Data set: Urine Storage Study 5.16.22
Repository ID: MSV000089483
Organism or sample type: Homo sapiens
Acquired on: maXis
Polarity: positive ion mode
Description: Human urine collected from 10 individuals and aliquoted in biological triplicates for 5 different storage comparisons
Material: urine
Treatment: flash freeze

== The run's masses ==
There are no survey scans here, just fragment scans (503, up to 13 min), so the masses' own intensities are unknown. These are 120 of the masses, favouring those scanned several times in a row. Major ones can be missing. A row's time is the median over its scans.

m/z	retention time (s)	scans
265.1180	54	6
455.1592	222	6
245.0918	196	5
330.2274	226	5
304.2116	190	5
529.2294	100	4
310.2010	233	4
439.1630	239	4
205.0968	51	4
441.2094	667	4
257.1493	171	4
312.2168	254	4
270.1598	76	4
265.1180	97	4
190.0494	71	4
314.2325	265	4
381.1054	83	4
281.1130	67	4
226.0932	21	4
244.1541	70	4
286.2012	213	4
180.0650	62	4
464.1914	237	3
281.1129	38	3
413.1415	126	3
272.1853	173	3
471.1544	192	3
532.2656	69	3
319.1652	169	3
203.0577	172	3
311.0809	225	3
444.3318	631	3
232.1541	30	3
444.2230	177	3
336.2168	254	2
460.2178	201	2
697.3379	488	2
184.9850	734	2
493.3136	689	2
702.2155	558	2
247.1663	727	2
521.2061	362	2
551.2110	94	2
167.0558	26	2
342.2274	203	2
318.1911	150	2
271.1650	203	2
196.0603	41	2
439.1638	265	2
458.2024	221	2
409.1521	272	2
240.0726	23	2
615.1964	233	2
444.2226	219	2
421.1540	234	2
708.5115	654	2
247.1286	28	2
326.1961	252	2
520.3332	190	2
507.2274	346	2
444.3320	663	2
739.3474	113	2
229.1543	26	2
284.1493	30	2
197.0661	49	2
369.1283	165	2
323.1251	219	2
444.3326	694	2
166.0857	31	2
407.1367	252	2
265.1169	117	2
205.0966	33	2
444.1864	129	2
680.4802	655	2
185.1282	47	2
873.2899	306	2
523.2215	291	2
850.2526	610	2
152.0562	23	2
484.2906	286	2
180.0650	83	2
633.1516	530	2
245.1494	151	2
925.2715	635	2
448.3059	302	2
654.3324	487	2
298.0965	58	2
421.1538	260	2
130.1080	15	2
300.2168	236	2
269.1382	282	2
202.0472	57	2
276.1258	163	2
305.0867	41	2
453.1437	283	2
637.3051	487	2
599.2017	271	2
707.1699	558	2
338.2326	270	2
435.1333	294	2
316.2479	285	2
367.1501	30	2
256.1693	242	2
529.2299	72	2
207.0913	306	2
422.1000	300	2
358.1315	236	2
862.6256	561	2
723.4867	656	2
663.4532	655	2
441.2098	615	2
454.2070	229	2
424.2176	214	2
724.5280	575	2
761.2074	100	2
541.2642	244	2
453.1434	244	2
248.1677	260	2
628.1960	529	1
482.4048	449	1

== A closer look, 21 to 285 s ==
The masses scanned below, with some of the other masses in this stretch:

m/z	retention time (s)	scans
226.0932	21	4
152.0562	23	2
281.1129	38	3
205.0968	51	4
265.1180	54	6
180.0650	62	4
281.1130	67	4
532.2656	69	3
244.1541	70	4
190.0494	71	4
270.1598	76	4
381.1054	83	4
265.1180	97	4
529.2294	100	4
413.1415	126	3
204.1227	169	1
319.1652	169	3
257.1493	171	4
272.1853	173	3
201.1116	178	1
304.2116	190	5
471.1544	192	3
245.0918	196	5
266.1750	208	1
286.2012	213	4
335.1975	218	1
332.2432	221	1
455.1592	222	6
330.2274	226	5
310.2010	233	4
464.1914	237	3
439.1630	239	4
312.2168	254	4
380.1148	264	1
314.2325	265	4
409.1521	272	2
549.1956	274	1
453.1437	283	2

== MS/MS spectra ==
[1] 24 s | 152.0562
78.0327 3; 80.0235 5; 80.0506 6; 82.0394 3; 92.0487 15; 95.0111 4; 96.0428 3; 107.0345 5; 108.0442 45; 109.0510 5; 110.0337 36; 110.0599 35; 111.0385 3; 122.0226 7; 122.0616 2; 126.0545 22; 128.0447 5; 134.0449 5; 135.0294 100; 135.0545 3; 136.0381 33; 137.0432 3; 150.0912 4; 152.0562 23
Composition C5H6N5O+; not identified further. This scan alone may not settle the call.
Assigned peaks:
  152.0562 precursor
  136.0381 C5H4N4O+•
  135.0294 C5H3N4O+ (loss of NH3)
  134.0449 C5H4N5+ (loss of H2O)
  110.0337 C4H4N3O+ (loss of CH2N2)
  109.0510 C4H5N4+ (loss of HNCO)
  107.0345 C4H3N4+ (loss of CH3NO)
  80.0235 C3H2N3+ (loss of C2H4N2O)

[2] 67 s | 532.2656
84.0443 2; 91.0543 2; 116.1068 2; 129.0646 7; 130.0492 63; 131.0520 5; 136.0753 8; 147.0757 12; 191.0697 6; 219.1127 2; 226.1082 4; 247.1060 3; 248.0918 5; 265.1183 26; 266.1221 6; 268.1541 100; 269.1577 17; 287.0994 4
By mass alone: 147.0757 C5H11N2O3+, 136.0753 C8H10NO+, 130.0492 C5H8NO3+. Candidate ion formulas, none certain: C27H38N3O8+ 0.10.

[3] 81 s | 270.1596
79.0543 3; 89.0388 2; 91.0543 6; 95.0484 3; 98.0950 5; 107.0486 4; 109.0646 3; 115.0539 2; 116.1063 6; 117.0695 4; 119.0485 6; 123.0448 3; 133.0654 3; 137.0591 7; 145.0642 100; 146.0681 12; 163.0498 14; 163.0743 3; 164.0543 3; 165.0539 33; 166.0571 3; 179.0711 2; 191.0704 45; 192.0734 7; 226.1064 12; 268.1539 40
By mass alone: 116.1063 C6H14NO+, 91.0543 C7H7+.

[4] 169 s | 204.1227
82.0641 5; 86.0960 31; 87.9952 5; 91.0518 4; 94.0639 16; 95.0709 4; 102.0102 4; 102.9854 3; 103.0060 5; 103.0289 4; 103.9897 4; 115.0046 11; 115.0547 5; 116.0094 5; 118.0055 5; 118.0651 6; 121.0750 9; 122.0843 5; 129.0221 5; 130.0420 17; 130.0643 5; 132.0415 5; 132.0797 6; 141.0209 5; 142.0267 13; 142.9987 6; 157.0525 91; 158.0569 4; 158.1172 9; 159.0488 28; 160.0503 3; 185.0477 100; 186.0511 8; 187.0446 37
Ion formula probably C9H18NO4+.

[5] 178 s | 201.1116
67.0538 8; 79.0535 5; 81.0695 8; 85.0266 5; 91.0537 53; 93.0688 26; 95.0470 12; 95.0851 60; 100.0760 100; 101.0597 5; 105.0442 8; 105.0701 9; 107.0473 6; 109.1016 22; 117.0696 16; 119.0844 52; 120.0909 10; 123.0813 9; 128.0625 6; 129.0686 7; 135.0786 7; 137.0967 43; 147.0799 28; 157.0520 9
Ion C10H17O4+, likely [M+H]+ of C10H16O4; structure open.
Assigned peaks:
  147.0799 C10H11O+ (loss of 3 H2O)
  129.0686 C10H9+
  119.0844 C9H11+
  117.0696 C9H9+
  109.1016 C8H13+ (loss of C2H4O4)
  105.0701 C8H9+
  101.0597 C5H9O2+ (loss of C5H8O2)
  95.0851 C7H11+ (loss of C3H6O4)
  93.0688 C7H9+ (loss of C3H8O4)
  91.0537 C7H7+
  81.0695 C6H9+ (loss of C4H8O4)
  79.0535 C6H7+ (loss of C4H10O4)
  67.0538 C5H7+ (loss of C5H10O4)

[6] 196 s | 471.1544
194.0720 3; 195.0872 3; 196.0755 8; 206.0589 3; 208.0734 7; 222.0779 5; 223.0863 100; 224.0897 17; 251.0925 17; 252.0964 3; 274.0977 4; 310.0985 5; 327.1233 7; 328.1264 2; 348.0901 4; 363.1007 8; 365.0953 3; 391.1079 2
Candidate ion formulas, none certain: C19H27N4O8S+ 0.08.

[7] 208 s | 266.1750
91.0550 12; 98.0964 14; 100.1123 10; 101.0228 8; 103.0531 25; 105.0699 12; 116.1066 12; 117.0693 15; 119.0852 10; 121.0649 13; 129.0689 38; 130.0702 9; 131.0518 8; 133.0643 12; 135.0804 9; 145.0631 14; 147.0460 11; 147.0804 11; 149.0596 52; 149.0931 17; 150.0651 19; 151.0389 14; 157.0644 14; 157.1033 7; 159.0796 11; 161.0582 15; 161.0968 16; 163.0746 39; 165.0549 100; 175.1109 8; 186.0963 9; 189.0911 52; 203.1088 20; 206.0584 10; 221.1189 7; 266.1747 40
Likely oxprenolol, C=CCOc1ccccc1OCC(O)CNC(C)C or a close isomer (C15H23NO3, [M+H]+).
Ranked candidates for C15H23NO3 [M+H]+:
  oxprenolol, C=CCOc1ccccc1OCC(O)CNC(C)C (0.43)
  4-Hydroxy-alprenolol, C=CCc1cc(O)ccc1OCC(O)CNC(C)C (0.12)
  something else (0.45)
Assigned peaks:
  266.1747 precursor
  189.0911 C12H13O2+
  175.1109 C12H15O+ (loss of C3H9NO2)
  165.0549 C9H9O3+ (loss of C6H15N)
  163.0746 C10H11O2+ (loss of C5H13NO)
  151.0389 C8H7O3+ (loss of C7H17N)
  149.0596 C9H9O2+ (loss of C6H15NO)
  147.0804 C10H11O+ (loss of C5H13NO2)
  135.0804 C9H11O+ (loss of C6H13NO2)
  133.0643 C9H9O+ (loss of C6H15NO2)
  129.0689 C10H9+
  121.0649 C8H9O+ (loss of C7H15NO2)
  119.0852 C9H11+ (loss of C6H13NO3)
  117.0693 C9H9+ (loss of C6H15NO3)
  116.1066 C6H14NO+ (loss of C9H10O2)
  105.0699 C8H9+ (loss of C7H15NO3)
  103.0531 C8H7+ (loss of C7H17NO3)
  101.0228 C4H5O3+ (loss of C11H19N)
  100.1123 C6H14N+ (loss of C9H10O3)
  98.0964 C6H12N+ (loss of C9H12O3)

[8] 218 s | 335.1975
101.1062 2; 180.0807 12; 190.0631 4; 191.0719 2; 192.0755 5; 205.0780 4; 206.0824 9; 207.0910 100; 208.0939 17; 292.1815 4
Ion C19H23N6+, likely [M+H]+ of C19H22N6; structure open. Class: Benzene and substituted derivatives. This scan alone may not settle the call.
Ranked candidates for C19H22N6 [M+H]+:
  CCCCC(N)=NCc1ccc(-c2ccccc2-c2nn[nH]n2)cc1 (0.26)
  CN1CCN(Cc2ccc(-c3ccccc3-c3nn[nH]n3)cc2)CC1 (0.15)
  something else (0.59)
Assigned peaks:
  207.0910 C14H11N2+ (loss of C5H12N4)
  180.0807 C13H10N+ (loss of C6H13N5)

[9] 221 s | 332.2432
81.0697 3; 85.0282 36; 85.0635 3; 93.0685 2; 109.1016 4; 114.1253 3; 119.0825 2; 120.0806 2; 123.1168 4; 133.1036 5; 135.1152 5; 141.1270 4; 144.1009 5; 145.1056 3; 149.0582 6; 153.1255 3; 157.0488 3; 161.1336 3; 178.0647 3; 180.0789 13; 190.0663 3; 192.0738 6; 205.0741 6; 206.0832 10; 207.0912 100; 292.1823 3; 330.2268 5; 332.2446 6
Ion formula probably C17H34NO5+. This scan alone may not settle the call. Much of the strong signal is not assigned to this ion.

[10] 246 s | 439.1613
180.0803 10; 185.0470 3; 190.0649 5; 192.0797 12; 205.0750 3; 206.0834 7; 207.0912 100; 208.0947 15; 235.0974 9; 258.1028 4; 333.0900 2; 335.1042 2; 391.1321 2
Tentatively CC(O)CCc1nc(Cl)c(CO)n1Cc1ccc(-c2ccccc2-c2nn[nH]n2)cc1 or a related isomer (C22H23ClN6O2, [M+H]+).
Ranked candidates for C22H23ClN6O2 [M+H]+:
  CC(O)CCc1nc(Cl)c(CO)n1Cc1ccc(-c2ccccc2-c2nn[nH]n2)cc1 (0.41)
  CCCC(O)c1nc(Cl)c(CO)n1Cc1ccc(-c2ccccc2-c2nn[nH]n2)cc1 (0.06)
  something else (0.53)
Assigned peaks:
  235.0974 C14H11N4+
  207.0912 C14H11N2+
  192.0797 C14H10N+
  190.0649 C14H8N+
  180.0803 C13H10N+

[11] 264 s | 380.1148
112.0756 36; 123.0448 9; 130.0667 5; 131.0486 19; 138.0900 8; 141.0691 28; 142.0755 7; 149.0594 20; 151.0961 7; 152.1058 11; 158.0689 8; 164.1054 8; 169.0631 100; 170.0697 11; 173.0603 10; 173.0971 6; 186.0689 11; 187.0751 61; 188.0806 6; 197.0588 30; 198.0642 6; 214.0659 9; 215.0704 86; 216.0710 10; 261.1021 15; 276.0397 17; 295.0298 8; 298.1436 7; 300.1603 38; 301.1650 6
Ion C18H22NO6S+, likely [M+H]+ of C18H21NO6S; structure open.
Assigned peaks:
  298.1436 C18H20NO3+ (loss of H2O3S)
  215.0704 C13H11O3+ (loss of C5H11NO3S)
  197.0588 C13H9O2+ (loss of C5H13NO4S)
  187.0751 C12H11O2+ (loss of C6H11NO4S)
  164.1054 C10H14NO+
  152.1058 C9H14NO+
  151.0961 C6H15O4+
  149.0594 C9H9O2+
  141.0691 C11H9+
  138.0900 C8H12NO+
  131.0486 C9H7O+
  112.0756 C6H10NO+

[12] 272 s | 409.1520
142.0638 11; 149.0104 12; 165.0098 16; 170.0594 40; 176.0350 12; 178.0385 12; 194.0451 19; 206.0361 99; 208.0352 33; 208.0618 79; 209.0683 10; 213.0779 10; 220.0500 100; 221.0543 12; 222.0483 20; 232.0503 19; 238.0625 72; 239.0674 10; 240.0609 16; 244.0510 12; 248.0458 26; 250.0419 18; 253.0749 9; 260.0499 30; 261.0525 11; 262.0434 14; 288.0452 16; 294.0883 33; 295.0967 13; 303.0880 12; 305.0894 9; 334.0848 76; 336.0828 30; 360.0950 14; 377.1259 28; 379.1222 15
[M+H]+ of C20H25ClN2O5: amlodipine, CCOC(=O)C1=C(COCCN)NC(C)=C(C(=O)OC)C1c1ccccc1Cl.
Ranked candidates for C20H25ClN2O5 [M+H]+:
  amlodipine, CCOC(=O)C1=C(COCCN)NC(C)=C(C(=O)OC)C1c1ccccc1Cl (0.96)
  something else (0.04)
Assigned peaks:
  377.1259 C19H22ClN2O4+ (loss of CH4O)
  305.0894 C12H18ClN2O5+ (loss of C8H8)
  303.0880 C16H16ClN2O2+ (loss of C4H10O3)
  295.0967 C15H18ClNO3+•
  294.0883 C15H17ClNO3+ (loss of C5H9NO2)
  248.0458 C13H11ClNO2+ (loss of C7H15NO3)
  244.0510 C14H11ClNO+ (loss of C6H15NO4)
  238.0625 C12H13ClNO2+ (loss of C8H13NO3)
  213.0779 C10H14ClN2O+ (loss of C10H12O4)
  209.0683 C7H14ClN2O3+
  208.0618 C13H8N2O+•
  208.0352 C10H8O5+•
  206.0361 C11H9ClNO+
  170.0594 C11H8NO+
  165.0098 C9H6ClO+
  149.0104 C4H6ClN2O2+
  142.0638 C10H8N+

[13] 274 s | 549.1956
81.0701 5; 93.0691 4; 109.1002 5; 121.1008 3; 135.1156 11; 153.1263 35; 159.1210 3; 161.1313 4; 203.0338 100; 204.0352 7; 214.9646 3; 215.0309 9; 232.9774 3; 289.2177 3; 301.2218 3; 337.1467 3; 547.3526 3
Ion C27H33O12+, likely [M+H]+ of C27H32O12; structure open.
Assigned peaks:
  203.0338 C11H7O4+
  153.1263 C10H17O+
  135.1156 C10H15+
  109.1002 C8H13+
  93.0691 C7H9+
  81.0701 C6H9+

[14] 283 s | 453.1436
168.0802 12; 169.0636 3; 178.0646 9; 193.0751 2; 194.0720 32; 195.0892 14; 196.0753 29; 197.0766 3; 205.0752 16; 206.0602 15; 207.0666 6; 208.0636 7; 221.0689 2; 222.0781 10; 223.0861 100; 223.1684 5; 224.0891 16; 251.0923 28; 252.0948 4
Ion C22H22ClN6O3+, likely [M+H]+ of C22H21ClN6O3; structure open. Class: Benzene and substituted derivatives.
Ranked candidates for C22H21ClN6O3 [M+H]+:
  CCCCc1nc(Cl)c(C(=O)O)n1Cc1ccc(-c2ccccc2-c2nn[nH]n2)c(O)c1 (in silico) (0.09)
  CCCCc1nc(Cl)c(C(=O)O)n1Cc1ccc(-c2ccc(O)cc2-c2nn[nH]n2)cc1 (0.08)
  CCCCc1nc(Cl)c(C(=O)O)n1Cc1ccc(-c2cc(O)ccc2-c2nn[nH]n2)cc1 (in silico) (0.04)
  something else (0.79)
Assigned peaks:
  251.0923 C14H11N4O+
  223.0861 C14H11N2O+
  222.0781 C11H13ClN3+
  208.0636 C10H11ClN3+
  206.0602 C14H8NO+
  205.0752 C14H9N2+
  196.0753 C13H10NO+
  194.0720 C11H13ClN+
  178.0646 C13H8N+
  168.0802 C12H10N+

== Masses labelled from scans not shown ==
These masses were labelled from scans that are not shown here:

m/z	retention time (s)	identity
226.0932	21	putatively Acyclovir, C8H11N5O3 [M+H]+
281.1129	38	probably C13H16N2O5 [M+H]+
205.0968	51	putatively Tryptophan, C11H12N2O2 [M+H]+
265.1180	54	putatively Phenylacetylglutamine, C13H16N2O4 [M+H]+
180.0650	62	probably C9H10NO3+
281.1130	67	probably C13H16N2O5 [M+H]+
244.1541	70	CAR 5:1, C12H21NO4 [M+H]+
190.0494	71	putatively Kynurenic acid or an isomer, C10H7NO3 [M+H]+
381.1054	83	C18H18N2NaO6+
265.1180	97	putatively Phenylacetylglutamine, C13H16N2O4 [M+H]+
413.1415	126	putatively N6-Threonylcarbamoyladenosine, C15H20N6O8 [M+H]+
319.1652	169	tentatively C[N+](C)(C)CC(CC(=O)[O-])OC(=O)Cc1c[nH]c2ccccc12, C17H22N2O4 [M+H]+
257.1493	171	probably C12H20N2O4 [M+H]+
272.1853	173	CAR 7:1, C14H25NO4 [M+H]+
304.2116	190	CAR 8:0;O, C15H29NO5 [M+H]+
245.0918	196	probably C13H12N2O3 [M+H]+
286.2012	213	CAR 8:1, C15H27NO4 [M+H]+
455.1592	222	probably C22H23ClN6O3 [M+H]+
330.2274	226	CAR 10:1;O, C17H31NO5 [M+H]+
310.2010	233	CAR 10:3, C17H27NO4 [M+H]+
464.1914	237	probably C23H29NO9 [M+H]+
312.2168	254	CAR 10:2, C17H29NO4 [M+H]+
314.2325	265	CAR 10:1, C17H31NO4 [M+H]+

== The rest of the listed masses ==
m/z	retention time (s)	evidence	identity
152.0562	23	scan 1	probably C5H6N5O+
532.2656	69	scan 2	not assigned
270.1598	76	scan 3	not assigned
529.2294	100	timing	probably [2M+H]+ of the molecule that gives 265.1180 (putatively Phenylacetylglutamine)
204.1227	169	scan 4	tentatively C9H18NO4+
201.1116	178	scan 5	probably C10H16O4 [M+H]+
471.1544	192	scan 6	not assigned
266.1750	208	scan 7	likely oxprenolol or an isomer, C15H23NO3 [M+H]+
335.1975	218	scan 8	probably C19H22N6 [M+H]+
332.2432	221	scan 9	tentatively C17H34NO5+ (the spectrum may be mixed)
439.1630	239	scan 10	tentatively CC(O)CCc1nc(Cl)c(CO)n1Cc1ccc(-c2ccccc2-c2nn[nH]n2)cc1 or an isomer, C22H23ClN6O2 [M+H]+
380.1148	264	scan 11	probably C18H21NO6S [M+H]+
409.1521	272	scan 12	amlodipine, C20H25ClN2O5 [M+H]+
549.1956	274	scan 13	probably C27H32O12 [M+H]+
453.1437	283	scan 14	probably C22H21ClN6O3 [M+H]+

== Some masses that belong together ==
- At 97 s, 2 masses probably come from one molecule, putatively Phenylacetylglutamine (C13H16N2O4): 265.1180 [M+H]+ and 529.2294 [2M+H]+.